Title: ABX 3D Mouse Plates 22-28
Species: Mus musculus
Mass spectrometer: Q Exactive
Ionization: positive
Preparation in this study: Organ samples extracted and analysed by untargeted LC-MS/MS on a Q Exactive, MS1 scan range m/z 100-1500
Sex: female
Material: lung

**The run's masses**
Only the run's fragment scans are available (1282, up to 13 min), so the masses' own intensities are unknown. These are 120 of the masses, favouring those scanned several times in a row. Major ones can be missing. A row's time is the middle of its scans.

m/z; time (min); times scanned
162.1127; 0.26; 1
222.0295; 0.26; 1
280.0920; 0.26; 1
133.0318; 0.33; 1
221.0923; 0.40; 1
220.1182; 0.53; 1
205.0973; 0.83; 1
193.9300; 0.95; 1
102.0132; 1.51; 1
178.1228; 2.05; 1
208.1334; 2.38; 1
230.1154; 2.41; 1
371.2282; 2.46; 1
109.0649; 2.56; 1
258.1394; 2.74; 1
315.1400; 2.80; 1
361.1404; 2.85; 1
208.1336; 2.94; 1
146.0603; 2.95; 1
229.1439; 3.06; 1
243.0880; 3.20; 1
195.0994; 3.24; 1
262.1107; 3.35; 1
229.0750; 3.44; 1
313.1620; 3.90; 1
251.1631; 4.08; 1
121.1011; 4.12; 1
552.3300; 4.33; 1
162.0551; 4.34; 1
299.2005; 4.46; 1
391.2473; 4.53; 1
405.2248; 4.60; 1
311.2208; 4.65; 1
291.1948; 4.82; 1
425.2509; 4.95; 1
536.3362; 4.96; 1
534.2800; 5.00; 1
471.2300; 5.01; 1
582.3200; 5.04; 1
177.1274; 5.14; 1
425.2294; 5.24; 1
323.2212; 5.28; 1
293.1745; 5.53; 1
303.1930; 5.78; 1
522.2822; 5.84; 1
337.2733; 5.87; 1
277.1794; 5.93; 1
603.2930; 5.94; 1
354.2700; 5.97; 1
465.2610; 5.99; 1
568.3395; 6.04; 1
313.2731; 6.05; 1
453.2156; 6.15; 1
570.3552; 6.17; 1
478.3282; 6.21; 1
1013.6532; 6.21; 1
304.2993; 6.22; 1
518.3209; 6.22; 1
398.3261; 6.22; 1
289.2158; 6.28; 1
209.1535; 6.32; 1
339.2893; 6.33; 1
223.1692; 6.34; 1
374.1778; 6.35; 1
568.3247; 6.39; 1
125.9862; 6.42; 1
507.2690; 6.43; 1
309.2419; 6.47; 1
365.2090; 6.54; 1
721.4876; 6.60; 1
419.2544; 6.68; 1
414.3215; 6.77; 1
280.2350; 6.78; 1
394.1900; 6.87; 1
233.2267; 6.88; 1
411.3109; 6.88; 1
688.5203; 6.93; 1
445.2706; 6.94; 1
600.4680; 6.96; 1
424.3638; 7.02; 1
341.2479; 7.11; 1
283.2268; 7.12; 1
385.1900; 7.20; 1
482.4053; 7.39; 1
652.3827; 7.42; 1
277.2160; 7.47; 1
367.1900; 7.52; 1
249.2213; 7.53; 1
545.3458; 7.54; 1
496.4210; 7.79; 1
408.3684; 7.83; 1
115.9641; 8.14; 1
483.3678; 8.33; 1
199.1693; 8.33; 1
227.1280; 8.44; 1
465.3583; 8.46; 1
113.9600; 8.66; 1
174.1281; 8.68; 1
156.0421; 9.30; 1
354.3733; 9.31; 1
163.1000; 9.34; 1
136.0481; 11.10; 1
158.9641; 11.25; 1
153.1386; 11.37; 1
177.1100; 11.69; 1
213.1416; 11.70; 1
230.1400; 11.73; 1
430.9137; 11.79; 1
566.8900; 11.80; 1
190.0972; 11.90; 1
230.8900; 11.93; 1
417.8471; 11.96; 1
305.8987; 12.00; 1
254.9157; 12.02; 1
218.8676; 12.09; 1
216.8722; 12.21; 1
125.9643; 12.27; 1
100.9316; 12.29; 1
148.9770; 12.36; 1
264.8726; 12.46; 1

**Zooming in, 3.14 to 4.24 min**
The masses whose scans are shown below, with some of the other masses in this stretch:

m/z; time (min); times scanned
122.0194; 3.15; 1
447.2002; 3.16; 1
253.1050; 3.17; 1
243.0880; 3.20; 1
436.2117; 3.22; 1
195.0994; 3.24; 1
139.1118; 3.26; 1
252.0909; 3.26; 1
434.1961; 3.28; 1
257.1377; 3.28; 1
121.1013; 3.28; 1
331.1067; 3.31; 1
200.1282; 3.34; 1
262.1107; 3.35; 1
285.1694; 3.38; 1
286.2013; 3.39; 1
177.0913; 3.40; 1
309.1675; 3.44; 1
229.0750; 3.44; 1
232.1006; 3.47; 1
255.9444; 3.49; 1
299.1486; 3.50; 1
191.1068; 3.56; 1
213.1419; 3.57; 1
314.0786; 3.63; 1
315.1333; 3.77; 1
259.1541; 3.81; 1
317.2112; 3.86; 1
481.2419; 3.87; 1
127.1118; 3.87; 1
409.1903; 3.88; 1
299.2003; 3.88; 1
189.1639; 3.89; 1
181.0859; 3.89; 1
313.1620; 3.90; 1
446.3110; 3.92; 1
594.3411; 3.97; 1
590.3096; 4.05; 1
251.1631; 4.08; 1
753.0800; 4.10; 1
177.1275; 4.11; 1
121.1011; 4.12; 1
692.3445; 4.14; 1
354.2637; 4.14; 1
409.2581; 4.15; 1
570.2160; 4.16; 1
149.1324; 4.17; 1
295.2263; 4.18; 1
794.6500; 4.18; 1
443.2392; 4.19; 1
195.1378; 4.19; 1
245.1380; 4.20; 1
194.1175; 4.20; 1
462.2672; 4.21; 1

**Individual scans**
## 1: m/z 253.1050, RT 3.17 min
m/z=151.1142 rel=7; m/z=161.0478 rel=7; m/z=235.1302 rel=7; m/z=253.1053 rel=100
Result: Tentative composition C11H18NaO5+. A better scan would help confirm this.

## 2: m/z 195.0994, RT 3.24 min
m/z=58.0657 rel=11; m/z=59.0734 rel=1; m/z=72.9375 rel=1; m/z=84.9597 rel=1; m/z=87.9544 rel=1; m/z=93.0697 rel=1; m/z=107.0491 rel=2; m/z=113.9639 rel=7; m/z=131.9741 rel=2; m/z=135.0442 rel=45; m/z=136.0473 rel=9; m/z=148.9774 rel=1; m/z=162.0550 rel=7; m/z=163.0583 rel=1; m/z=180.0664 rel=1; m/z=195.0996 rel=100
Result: Small ions: 58.0657 C3H8N+.

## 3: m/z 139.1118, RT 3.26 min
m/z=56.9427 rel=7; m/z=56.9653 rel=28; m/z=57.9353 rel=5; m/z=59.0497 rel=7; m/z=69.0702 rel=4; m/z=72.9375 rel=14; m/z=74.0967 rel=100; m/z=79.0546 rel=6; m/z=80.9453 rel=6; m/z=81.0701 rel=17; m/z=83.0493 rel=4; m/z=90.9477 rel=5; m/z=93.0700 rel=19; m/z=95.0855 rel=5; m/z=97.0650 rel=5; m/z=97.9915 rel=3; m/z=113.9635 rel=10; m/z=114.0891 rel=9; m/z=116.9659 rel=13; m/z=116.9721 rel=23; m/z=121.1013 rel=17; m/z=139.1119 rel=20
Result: The ion is C9H15O+. Much of the strong signal is not assigned to this ion.

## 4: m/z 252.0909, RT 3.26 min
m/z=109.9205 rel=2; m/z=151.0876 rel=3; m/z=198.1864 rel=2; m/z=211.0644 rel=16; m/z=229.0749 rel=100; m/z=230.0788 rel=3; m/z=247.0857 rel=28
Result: Likely metal adduct ion. Estimated probability 0.65.

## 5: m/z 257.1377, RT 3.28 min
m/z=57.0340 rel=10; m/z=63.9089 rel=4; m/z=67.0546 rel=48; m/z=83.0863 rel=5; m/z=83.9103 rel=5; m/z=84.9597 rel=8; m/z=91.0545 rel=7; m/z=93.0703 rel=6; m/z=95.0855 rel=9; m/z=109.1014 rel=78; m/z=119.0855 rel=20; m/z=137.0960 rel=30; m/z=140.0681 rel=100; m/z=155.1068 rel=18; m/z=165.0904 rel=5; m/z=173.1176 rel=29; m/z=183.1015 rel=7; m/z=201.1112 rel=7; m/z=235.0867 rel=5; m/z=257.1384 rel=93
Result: Tentative composition C13H21O5+. Another ion of the same compound would help confirm this. Estimated probability 0.60.
Fragment ions:
- m/z 257.1384 C13H21O5+ precursor
- m/z 183.1015 C10H15O3+ loss of C3H6O2
- m/z 173.1176 C9H17O3+ loss of C4H4O2
- m/z 165.0904 C10H13O2+ loss of C3H8O3
- m/z 155.1068 C9H15O2+ loss of C4H6O3
- m/z 137.0960 C9H13O+ loss of C4H8O4
- m/z 119.0855 C9H11+ loss of C4H10O5
- m/z 109.1014 C8H13+ loss of C5H8O5
- m/z 95.0855 C7H11+ loss of C6H10O5
- m/z 93.0703 C7H9+ loss of C6H12O5
- m/z 91.0545 C7H7+ loss of C6H14O5
- m/z 83.0863 C6H11+ loss of C7H10O5
- m/z 67.0546 C5H7+ loss of C8H14O5
- m/z 57.0340 C3H5O+

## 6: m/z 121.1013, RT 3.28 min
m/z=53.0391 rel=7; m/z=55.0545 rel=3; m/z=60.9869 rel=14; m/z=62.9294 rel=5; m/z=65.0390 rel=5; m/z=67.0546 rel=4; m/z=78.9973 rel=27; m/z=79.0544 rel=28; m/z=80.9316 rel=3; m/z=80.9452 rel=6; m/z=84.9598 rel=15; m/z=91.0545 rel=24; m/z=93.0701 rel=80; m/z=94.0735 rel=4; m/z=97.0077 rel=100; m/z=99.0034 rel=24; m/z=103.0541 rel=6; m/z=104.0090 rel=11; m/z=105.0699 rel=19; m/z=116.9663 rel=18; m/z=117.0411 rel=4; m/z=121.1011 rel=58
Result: The ion is C9H13+.

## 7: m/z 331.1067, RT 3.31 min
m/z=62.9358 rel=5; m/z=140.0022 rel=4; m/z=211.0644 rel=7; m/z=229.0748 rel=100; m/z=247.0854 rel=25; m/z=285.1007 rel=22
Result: Neutral losses: CH2O2 to 285.1007. Ranked ion formulas (unconfirmed): C11H25O7P2+, score 0.22; C16H21NaO4P+, score 0.14.

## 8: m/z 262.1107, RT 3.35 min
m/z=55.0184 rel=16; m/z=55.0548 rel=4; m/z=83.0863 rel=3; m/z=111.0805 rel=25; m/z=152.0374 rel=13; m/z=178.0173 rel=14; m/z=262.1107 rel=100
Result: Tentative composition C11H20NO4S+. Another ion of the same compound would help confirm this. Estimated probability 0.69.
Fragment ions:
- m/z 262.1107 C11H20NO4S+ precursor
- m/z 178.0173 C5H8NO4S+ loss of C6H12
- m/z 152.0374 C4H10NO3S+ loss of C7H10O
- m/z 111.0805 C7H11O+ loss of C4H9NO3S
- m/z 83.0863 C6H11+ loss of C5H9NO4S
- m/z 55.0548 C4H7+
- m/z 55.0184 C3H3O+

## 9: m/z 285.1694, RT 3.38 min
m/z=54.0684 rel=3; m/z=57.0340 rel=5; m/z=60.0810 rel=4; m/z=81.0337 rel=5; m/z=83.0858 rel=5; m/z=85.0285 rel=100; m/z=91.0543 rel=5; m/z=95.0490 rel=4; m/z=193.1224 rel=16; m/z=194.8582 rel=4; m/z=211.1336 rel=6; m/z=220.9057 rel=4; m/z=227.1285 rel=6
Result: The ion is C15H25O5+. A better scan would help confirm this. Estimated probability 0.94.
Fragment ions:
- m/z 227.1285 C12H19O4+ loss of C3H6O
- m/z 211.1336 C12H19O3+ loss of C3H6O2
- m/z 193.1224 C12H17O2+ loss of C3H8O3
- m/z 91.0543 C7H7+ loss of C8H18O5
- m/z 85.0285 C4H5O2+
- m/z 83.0858 C6H11+
- m/z 81.0337 C5H5O+
- m/z 57.0340 C3H5O+
Chance of each structure for C15H24O5 [M+H]+:
- O=C(CCCCCCCc1ccco1)OCC(O)CO (in silico): 0.09
- CCC=CCC1C(=O)CCC1CC(=O)OCC(O)CO: 0.08
- other: 0.83

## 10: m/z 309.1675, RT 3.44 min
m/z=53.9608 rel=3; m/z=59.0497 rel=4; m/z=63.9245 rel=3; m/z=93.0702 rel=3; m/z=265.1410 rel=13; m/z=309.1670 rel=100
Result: Tentative composition C15H26NaO5+. Estimated probability 0.58.
Fragment ions:
- m/z 309.1670 C15H26NaO5+ precursor
- m/z 265.1410 C13H22NaO4+ loss of C2H4O
- m/z 93.0702 C7H9+
- m/z 59.0497 C3H7O+

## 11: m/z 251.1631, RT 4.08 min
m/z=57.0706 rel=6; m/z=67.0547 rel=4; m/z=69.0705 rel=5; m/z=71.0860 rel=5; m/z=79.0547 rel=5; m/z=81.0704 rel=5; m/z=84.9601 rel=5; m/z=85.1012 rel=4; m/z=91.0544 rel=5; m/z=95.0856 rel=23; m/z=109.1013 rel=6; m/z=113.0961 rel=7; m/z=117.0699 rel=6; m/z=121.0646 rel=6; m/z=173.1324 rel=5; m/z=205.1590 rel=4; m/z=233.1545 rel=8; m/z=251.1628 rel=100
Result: Neutral losses: CH2O2 to 205.1590. Small ions: 173.1324 C13H17+, 121.0646 C8H9O+, 117.0699 C9H9+, 113.0961 C7H13O+, 109.1013 C8H13+, 95.0856 C7H11+, 91.0544 C7H7+, 85.1012 C6H13+, 81.0704 C6H9+, 79.0547 C6H7+, 71.0860 C5H11+, 67.0547 C5H7+.

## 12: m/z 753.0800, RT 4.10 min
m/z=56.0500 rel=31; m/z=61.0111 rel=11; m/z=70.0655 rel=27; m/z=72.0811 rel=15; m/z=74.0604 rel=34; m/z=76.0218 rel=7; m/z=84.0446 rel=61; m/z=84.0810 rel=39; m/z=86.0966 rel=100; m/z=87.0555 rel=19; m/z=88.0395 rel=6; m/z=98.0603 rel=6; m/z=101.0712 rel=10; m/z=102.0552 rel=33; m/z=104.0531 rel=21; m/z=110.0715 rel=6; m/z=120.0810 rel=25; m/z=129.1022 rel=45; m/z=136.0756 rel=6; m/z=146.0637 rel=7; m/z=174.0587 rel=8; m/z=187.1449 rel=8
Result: Small ions: 136.0756 C8H10NO+, 129.1022 C6H13N2O+, 120.0810 C8H10N+, 110.0715 C5H8N3+, 102.0552 C4H8NO2+, 101.0712 C4H9N2O+, 98.0603 C5H8NO+, 88.0395 C3H6NO2+, 87.0555 C3H7N2O+, 86.0966 C5H12N+, 84.0810 C5H10N+, 84.0446 C4H6NO+, 74.0604 C3H8NO+, 72.0811 C4H10N+, 70.0655 C4H8N+, 56.0500 C3H6N+.

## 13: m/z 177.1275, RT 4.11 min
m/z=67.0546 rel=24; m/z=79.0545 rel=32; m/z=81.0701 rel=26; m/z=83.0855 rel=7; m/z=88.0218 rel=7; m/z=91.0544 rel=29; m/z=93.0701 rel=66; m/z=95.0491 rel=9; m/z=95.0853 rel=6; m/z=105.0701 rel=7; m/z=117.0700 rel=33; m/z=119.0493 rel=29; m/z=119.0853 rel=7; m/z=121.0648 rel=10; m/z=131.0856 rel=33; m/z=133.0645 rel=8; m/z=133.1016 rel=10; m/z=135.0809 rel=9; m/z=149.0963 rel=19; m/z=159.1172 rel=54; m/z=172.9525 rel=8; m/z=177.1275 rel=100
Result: The ion is C12H17O+. Estimated probability 1.00.
Fragment ions:
- m/z 177.1275 C12H17O+ precursor
- m/z 159.1172 C12H15+ loss of H2O
- m/z 149.0963 C10H13O+ loss of C2H4
- m/z 135.0809 C9H11O+ loss of C3H6
- m/z 133.1016 C10H13+ loss of C2H4O
- m/z 133.0645 C9H9O+ loss of C3H8
- m/z 131.0856 C10H11+ loss of C2H6O
- m/z 121.0648 C8H9O+ loss of C4H8
- m/z 119.0853 C9H11+ loss of C3H6O
- m/z 119.0493 C8H7O+ loss of C4H10
- m/z 117.0700 C9H9+ loss of C3H8O
- m/z 105.0701 C8H9+ loss of C4H8O
- m/z 95.0853 C7H11+ loss of C5H6O
- m/z 95.0491 C6H7O+ loss of C6H10
- m/z 93.0701 C7H9+ loss of C5H8O
- m/z 91.0544 C7H7+ loss of C5H10O
- m/z 83.0855 C6H11+ loss of C6H6O
- m/z 81.0701 C6H9+ loss of C6H8O
- m/z 79.0545 C6H7+ loss of C6H10O
- m/z 67.0546 C5H7+ loss of C7H10O

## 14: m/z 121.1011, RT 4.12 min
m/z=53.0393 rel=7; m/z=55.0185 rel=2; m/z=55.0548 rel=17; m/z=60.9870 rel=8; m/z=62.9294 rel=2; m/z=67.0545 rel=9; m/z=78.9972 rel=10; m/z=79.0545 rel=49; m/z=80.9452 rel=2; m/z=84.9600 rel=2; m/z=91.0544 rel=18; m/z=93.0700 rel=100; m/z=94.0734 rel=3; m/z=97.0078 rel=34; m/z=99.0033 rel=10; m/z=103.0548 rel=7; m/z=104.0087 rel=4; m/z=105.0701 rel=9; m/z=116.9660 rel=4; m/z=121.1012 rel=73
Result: The ion is C9H13+. Estimated probability 1.00.
Fragment ions:
- m/z 121.1012 C9H13+ precursor
- m/z 105.0701 C8H9+ loss of CH4
- m/z 93.0700 C7H9+ loss of C2H4
- m/z 91.0544 C7H7+ loss of C2H6
- m/z 79.0545 C6H7+ loss of C3H6
- m/z 67.0545 C5H7+ loss of C4H6
- m/z 55.0548 C4H7+ loss of C5H6
- m/z 53.0393 C4H5+ loss of C5H8

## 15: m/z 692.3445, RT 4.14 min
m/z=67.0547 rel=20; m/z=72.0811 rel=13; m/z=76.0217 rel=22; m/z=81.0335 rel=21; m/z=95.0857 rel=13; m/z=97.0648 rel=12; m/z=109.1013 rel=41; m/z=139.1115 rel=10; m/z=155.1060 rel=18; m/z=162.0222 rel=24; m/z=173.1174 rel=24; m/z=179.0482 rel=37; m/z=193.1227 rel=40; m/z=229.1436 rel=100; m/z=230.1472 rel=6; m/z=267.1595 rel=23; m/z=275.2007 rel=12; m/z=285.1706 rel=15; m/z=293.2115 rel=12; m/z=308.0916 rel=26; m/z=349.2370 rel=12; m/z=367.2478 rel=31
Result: Small ions: 173.1174 C9H17O3+, 139.1115 C9H15O+, 109.1013 C8H13+, 97.0648 C6H9O+, 95.0857 C7H11+, 81.0335 C5H5O+, 72.0811 C4H10N+, 67.0547 C5H7+.

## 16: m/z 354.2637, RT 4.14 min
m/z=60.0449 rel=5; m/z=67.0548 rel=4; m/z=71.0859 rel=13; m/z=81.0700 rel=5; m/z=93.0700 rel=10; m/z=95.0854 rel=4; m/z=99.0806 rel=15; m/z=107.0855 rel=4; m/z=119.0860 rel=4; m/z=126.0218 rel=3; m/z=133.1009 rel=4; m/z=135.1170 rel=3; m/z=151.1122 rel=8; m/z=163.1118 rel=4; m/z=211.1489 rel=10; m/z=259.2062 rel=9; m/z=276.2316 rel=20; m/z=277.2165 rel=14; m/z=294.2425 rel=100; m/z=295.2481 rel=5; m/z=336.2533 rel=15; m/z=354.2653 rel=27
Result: The ion is C20H36NO4+. Estimated probability 1.00.
Fragment ions:
- m/z 354.2653 C20H36NO4+ precursor
- m/z 336.2533 C20H34NO3+ loss of H2O
- m/z 294.2425 C18H32NO2+ loss of C2H4O2
- m/z 277.2165 C18H29O2+ loss of C2H7NO2
- m/z 276.2316 C18H30NO+ loss of C2H6O3
- m/z 259.2062 C18H27O+
- m/z 163.1118 C11H15O+ loss of C9H21NO3
- m/z 151.1122 C10H15O+
- m/z 133.1009 C10H13+
- m/z 99.0806 C6H11O+
- m/z 95.0854 C7H11+
- m/z 93.0700 C7H9+
- m/z 81.0700 C6H9+
- m/z 71.0859 C5H11+
- m/z 67.0548 C5H7+
- m/z 60.0449 C2H6NO+

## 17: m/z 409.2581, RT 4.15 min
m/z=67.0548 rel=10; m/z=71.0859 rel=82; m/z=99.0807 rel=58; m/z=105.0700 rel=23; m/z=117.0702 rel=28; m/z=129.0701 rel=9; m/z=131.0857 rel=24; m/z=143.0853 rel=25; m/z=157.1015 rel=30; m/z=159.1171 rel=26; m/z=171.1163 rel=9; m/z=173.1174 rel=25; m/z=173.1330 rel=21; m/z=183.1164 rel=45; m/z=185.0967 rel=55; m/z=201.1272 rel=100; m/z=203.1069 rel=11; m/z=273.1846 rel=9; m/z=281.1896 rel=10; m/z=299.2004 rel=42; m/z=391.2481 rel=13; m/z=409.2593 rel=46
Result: The ion is C23H37O6+. Estimated probability 1.00. Class: Fatty Acyls.
Fragment ions:
- m/z 409.2593 C23H37O6+ precursor
- m/z 391.2481 C23H35O5+ loss of H2O
- m/z 299.2004 C20H27O2+
- m/z 281.1896 C20H25O+
- m/z 273.1846 C18H25O2+ loss of C5H12O4
- m/z 203.1069 C13H15O2+
- m/z 201.1272 C14H17O+
- m/z 185.0967 C13H13O+
- m/z 183.1164 C14H15+
- m/z 173.1330 C13H17+
- m/z 173.1174 C9H17O3+
- m/z 171.1163 C13H15+
- m/z 159.1171 C12H15+
- m/z 157.1015 C12H13+
- m/z 143.0853 C11H11+
- m/z 131.0857 C10H11+
- m/z 129.0701 C10H9+
- m/z 117.0702 C9H9+
- m/z 105.0700 C8H9+
- m/z 99.0807 C6H11O+
- m/z 71.0859 C5H11+
- m/z 67.0548 C5H7+

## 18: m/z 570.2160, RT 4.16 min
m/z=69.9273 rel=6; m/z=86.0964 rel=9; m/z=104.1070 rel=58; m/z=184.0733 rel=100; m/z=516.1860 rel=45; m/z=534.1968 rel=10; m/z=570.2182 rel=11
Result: Neutral losses: 3 H2O to 516.1860. Small ions: 104.1070 C5H14NO+, 86.0964 C5H12N+. Ranked ion formulas (unconfirmed): C24H37NNaO13+, score 0.32; C19H41NO16P+, score 0.15; C26H36NO13+, score 0.10.

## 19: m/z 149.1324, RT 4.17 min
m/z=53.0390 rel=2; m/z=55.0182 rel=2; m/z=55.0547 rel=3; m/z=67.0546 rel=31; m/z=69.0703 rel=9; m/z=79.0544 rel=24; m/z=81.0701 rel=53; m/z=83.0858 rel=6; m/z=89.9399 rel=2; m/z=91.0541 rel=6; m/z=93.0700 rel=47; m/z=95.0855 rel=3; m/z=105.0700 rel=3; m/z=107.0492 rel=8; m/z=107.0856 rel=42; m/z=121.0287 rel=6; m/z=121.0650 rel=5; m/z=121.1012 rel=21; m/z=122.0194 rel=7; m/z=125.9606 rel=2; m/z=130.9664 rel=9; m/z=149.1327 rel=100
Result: The ion is C11H17+. Estimated probability 1.00.
Fragment ions:
- m/z 149.1327 C11H17+ precursor
- m/z 121.1012 C9H13+ loss of C2H4
- m/z 107.0856 C8H11+ loss of C3H6
- m/z 105.0700 C8H9+ loss of C3H8
- m/z 95.0855 C7H11+ loss of C4H6
- m/z 93.0700 C7H9+ loss of C4H8
- m/z 91.0541 C7H7+ loss of C4H10
- m/z 83.0858 C6H11+ loss of C5H6
- m/z 81.0701 C6H9+ loss of C5H8
- m/z 79.0544 C6H7+ loss of C5H10
- m/z 69.0703 C5H9+ loss of C6H8
- m/z 67.0546 C5H7+ loss of C6H10
- m/z 55.0547 C4H7+ loss of C7H10

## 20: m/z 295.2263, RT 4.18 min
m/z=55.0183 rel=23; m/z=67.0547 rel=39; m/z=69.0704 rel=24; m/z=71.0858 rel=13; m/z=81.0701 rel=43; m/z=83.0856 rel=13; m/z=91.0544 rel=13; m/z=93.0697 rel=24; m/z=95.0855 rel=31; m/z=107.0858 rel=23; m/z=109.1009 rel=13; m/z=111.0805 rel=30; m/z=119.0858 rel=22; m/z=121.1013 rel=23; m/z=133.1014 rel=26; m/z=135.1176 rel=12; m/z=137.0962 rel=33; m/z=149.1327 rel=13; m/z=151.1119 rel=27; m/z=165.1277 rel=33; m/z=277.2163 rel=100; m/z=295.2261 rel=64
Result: The ion is C18H31O3+. Estimated probability 1.00.
Fragment ions:
- m/z 295.2261 C18H31O3+ precursor
- m/z 277.2163 C18H29O2+ loss of H2O
- m/z 165.1277 C11H17O+ loss of C7H14O2
- m/z 151.1119 C10H15O+ loss of C8H16O2
- m/z 149.1327 C11H17+ loss of C7H14O3
- m/z 137.0962 C9H13O+ loss of C9H18O2
- m/z 135.1176 C10H15+ loss of C8H16O3
- m/z 133.1014 C10H13+ loss of C8H18O3
- m/z 121.1013 C9H13+ loss of C9H18O3
- m/z 119.0858 C9H11+ loss of C9H20O3
- m/z 111.0805 C7H11O+ loss of C11H20O2
- m/z 109.1009 C8H13+ loss of C10H18O3
- m/z 107.0858 C8H11+ loss of C10H20O3
- m/z 95.0855 C7H11+
- m/z 93.0697 C7H9+
- m/z 91.0544 C7H7+
- m/z 83.0856 C6H11+
- m/z 81.0701 C6H9+
- m/z 71.0858 C5H11+
- m/z 69.0704 C5H9+
- m/z 67.0547 C5H7+
- m/z 55.0183 C3H3O+

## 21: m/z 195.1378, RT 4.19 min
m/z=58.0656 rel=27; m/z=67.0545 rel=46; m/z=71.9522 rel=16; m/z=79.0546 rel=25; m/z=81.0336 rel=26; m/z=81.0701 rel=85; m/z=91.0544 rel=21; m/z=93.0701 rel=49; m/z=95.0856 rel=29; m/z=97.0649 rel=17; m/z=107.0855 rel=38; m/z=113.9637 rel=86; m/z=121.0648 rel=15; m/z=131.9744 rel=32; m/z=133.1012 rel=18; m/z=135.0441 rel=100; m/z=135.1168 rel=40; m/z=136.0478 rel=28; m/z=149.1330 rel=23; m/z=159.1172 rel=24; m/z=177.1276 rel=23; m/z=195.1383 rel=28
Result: The ion is C12H19O2+. Estimated probability 1.00.
Fragment ions:
- m/z 195.1383 C12H19O2+ precursor
- m/z 177.1276 C12H17O+ loss of H2O
- m/z 159.1172 C12H15+ loss of 2 H2O
- m/z 149.1330 C11H17+ loss of CH2O2
- m/z 135.1168 C10H15+ loss of C2H4O2
- m/z 133.1012 C10H13+ loss of C2H6O2
- m/z 121.0648 C8H9O+ loss of C4H10O
- m/z 107.0855 C8H11+ loss of C4H8O2
- m/z 97.0649 C6H9O+ loss of C6H10O
- m/z 95.0856 C7H11+ loss of C5H8O2
- m/z 93.0701 C7H9+ loss of C5H10O2
- m/z 91.0544 C7H7+ loss of C5H12O2
- m/z 81.0701 C6H9+ loss of C6H10O2
- m/z 81.0336 C5H5O+ loss of C7H14O
- m/z 79.0546 C6H7+ loss of C6H12O2
- m/z 67.0545 C5H7+ loss of C7H12O2

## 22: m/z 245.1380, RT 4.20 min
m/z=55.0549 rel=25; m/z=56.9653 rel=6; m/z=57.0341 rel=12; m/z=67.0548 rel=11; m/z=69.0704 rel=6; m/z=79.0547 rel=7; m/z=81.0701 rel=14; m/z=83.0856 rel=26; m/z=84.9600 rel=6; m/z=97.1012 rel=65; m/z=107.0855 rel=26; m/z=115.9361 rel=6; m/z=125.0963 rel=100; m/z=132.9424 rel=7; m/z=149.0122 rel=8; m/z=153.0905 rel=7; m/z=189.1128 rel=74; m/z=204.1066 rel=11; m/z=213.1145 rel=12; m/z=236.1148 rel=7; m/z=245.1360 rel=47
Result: The ion is C12H21O5+. Estimated probability 1.00.
Fragment ions:
- m/z 245.1360 C12H21O5+ precursor
- m/z 189.1128 C9H17O4+ loss of C3H4O
- m/z 153.0905 C9H13O2+ loss of C3H8O3
- m/z 125.0963 C8H13O+ loss of C4H8O4
- m/z 107.0855 C8H11+ loss of C4H10O5
- m/z 97.1012 C7H13+ loss of C5H8O5
- m/z 83.0856 C6H11+ loss of C6H10O5
- m/z 81.0701 C6H9+ loss of C6H12O5
- m/z 79.0547 C6H7+ loss of C6H14O5
- m/z 69.0704 C5H9+ loss of C7H12O5
- m/z 67.0548 C5H7+ loss of C7H14O5
- m/z 57.0341 C3H5O+ loss of C9H16O4
- m/z 55.0549 C4H7+ loss of C8H14O5

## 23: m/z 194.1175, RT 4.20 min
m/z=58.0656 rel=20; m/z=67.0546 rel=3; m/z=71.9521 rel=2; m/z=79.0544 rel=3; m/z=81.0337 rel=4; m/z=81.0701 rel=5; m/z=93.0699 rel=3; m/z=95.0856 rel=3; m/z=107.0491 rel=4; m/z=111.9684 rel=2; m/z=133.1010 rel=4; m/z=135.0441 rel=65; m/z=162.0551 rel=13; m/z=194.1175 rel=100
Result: The ion is C11H16NO2+. Estimated probability 1.00.
Fragment ions:
- m/z 194.1175 C11H16NO2+ precursor
- m/z 135.0441 C8H7O2+ loss of C3H9N
- m/z 133.1010 C10H13+ loss of CH3NO2
- m/z 107.0491 C7H7O+ loss of C4H9NO
- m/z 95.0856 C7H11+ loss of C4H5NO2
- m/z 93.0699 C7H9+ loss of C4H7NO2
- m/z 81.0701 C6H9+ loss of C5H7NO2
- m/z 81.0337 C5H5O+ loss of C6H11NO
- m/z 79.0544 C6H7+ loss of C5H9NO2
- m/z 67.0546 C5H7+ loss of C6H9NO2
- m/z 58.0656 C3H8N+ loss of C8H8O2

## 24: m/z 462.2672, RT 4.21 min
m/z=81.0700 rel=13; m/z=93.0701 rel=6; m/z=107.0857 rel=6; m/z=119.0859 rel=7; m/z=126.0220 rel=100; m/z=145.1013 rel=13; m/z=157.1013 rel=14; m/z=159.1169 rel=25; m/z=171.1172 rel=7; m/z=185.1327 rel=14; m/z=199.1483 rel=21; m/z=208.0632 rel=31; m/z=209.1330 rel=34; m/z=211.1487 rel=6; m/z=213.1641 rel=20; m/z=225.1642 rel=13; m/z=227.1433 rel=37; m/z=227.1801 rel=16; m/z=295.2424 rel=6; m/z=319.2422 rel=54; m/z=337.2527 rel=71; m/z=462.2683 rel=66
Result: Tentative composition C26H40NO4S+. Estimated probability 0.64.
Fragment ions:
- m/z 462.2683 C26H40NO4S+ precursor
- m/z 337.2527 C24H33O+ loss of C2H7NO3S
- m/z 319.2422 C24H31+
- m/z 295.2424 C22H31+ loss of C4H9NO4S
- m/z 227.1801 C17H23+
- m/z 227.1433 C16H19O+
- m/z 225.1642 C17H21+
- m/z 213.1641 C16H21+
- m/z 211.1487 C16H19+
- m/z 209.1330 C16H17+
- m/z 208.0632 C7H14NO4S+
- m/z 199.1483 C15H19+
- m/z 185.1327 C14H17+
- m/z 171.1172 C13H15+
- m/z 159.1169 C12H15+
- m/z 157.1013 C12H13+
- m/z 145.1013 C11H13+
- m/z 126.0220 C2H8NO3S+
- m/z 119.0859 C9H11+
- m/z 107.0857 C8H11+
- m/z 93.0701 C7H9+
- m/z 81.0700 C6H9+

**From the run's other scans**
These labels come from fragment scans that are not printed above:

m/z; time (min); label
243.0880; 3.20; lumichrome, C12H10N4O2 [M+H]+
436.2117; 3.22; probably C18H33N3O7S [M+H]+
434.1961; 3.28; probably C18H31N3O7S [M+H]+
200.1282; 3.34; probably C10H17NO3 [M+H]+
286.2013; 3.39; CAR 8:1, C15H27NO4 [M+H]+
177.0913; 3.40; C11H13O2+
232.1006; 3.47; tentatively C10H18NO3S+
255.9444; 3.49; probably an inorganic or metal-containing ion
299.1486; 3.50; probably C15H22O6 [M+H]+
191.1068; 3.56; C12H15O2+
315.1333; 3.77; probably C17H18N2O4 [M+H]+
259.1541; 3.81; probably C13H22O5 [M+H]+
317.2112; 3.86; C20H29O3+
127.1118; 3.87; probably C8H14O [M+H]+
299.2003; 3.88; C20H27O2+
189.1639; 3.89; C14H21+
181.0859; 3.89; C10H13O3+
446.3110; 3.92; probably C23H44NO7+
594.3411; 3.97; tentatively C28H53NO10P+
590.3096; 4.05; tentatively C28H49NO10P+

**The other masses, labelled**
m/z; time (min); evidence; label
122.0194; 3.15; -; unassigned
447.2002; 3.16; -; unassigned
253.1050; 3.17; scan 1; tentatively C11H18NaO5+
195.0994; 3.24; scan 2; unassigned
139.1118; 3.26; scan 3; probably C9H15O+ (the spectrum may be mixed)
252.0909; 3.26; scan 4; probably a metal adduct ion
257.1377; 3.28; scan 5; tentatively C13H21O5+
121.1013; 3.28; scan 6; probably C9H13+
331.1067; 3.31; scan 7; unassigned
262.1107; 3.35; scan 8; tentatively C11H20NO4S+
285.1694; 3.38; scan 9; probably C15H25O5+
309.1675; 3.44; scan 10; tentatively C15H26NaO5+
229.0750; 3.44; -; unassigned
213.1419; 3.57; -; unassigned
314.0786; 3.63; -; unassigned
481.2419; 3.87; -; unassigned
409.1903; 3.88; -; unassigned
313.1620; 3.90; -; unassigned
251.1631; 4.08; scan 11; unassigned
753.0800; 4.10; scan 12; unassigned
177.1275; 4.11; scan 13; C12H17O+
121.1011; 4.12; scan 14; C9H13+
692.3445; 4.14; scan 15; unassigned
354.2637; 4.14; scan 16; C20H36NO4+
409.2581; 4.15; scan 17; C23H37O6+
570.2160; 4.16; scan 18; unassigned
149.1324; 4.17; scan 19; C11H17+
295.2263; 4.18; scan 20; C18H31O3+
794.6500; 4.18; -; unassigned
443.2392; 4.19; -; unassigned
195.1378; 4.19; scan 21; C12H19O2+
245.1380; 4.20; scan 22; C12H21O5+
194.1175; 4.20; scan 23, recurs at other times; C11H16NO2+ (perhaps background, or a peak's tail)
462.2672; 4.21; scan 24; tentatively C26H40NO4S+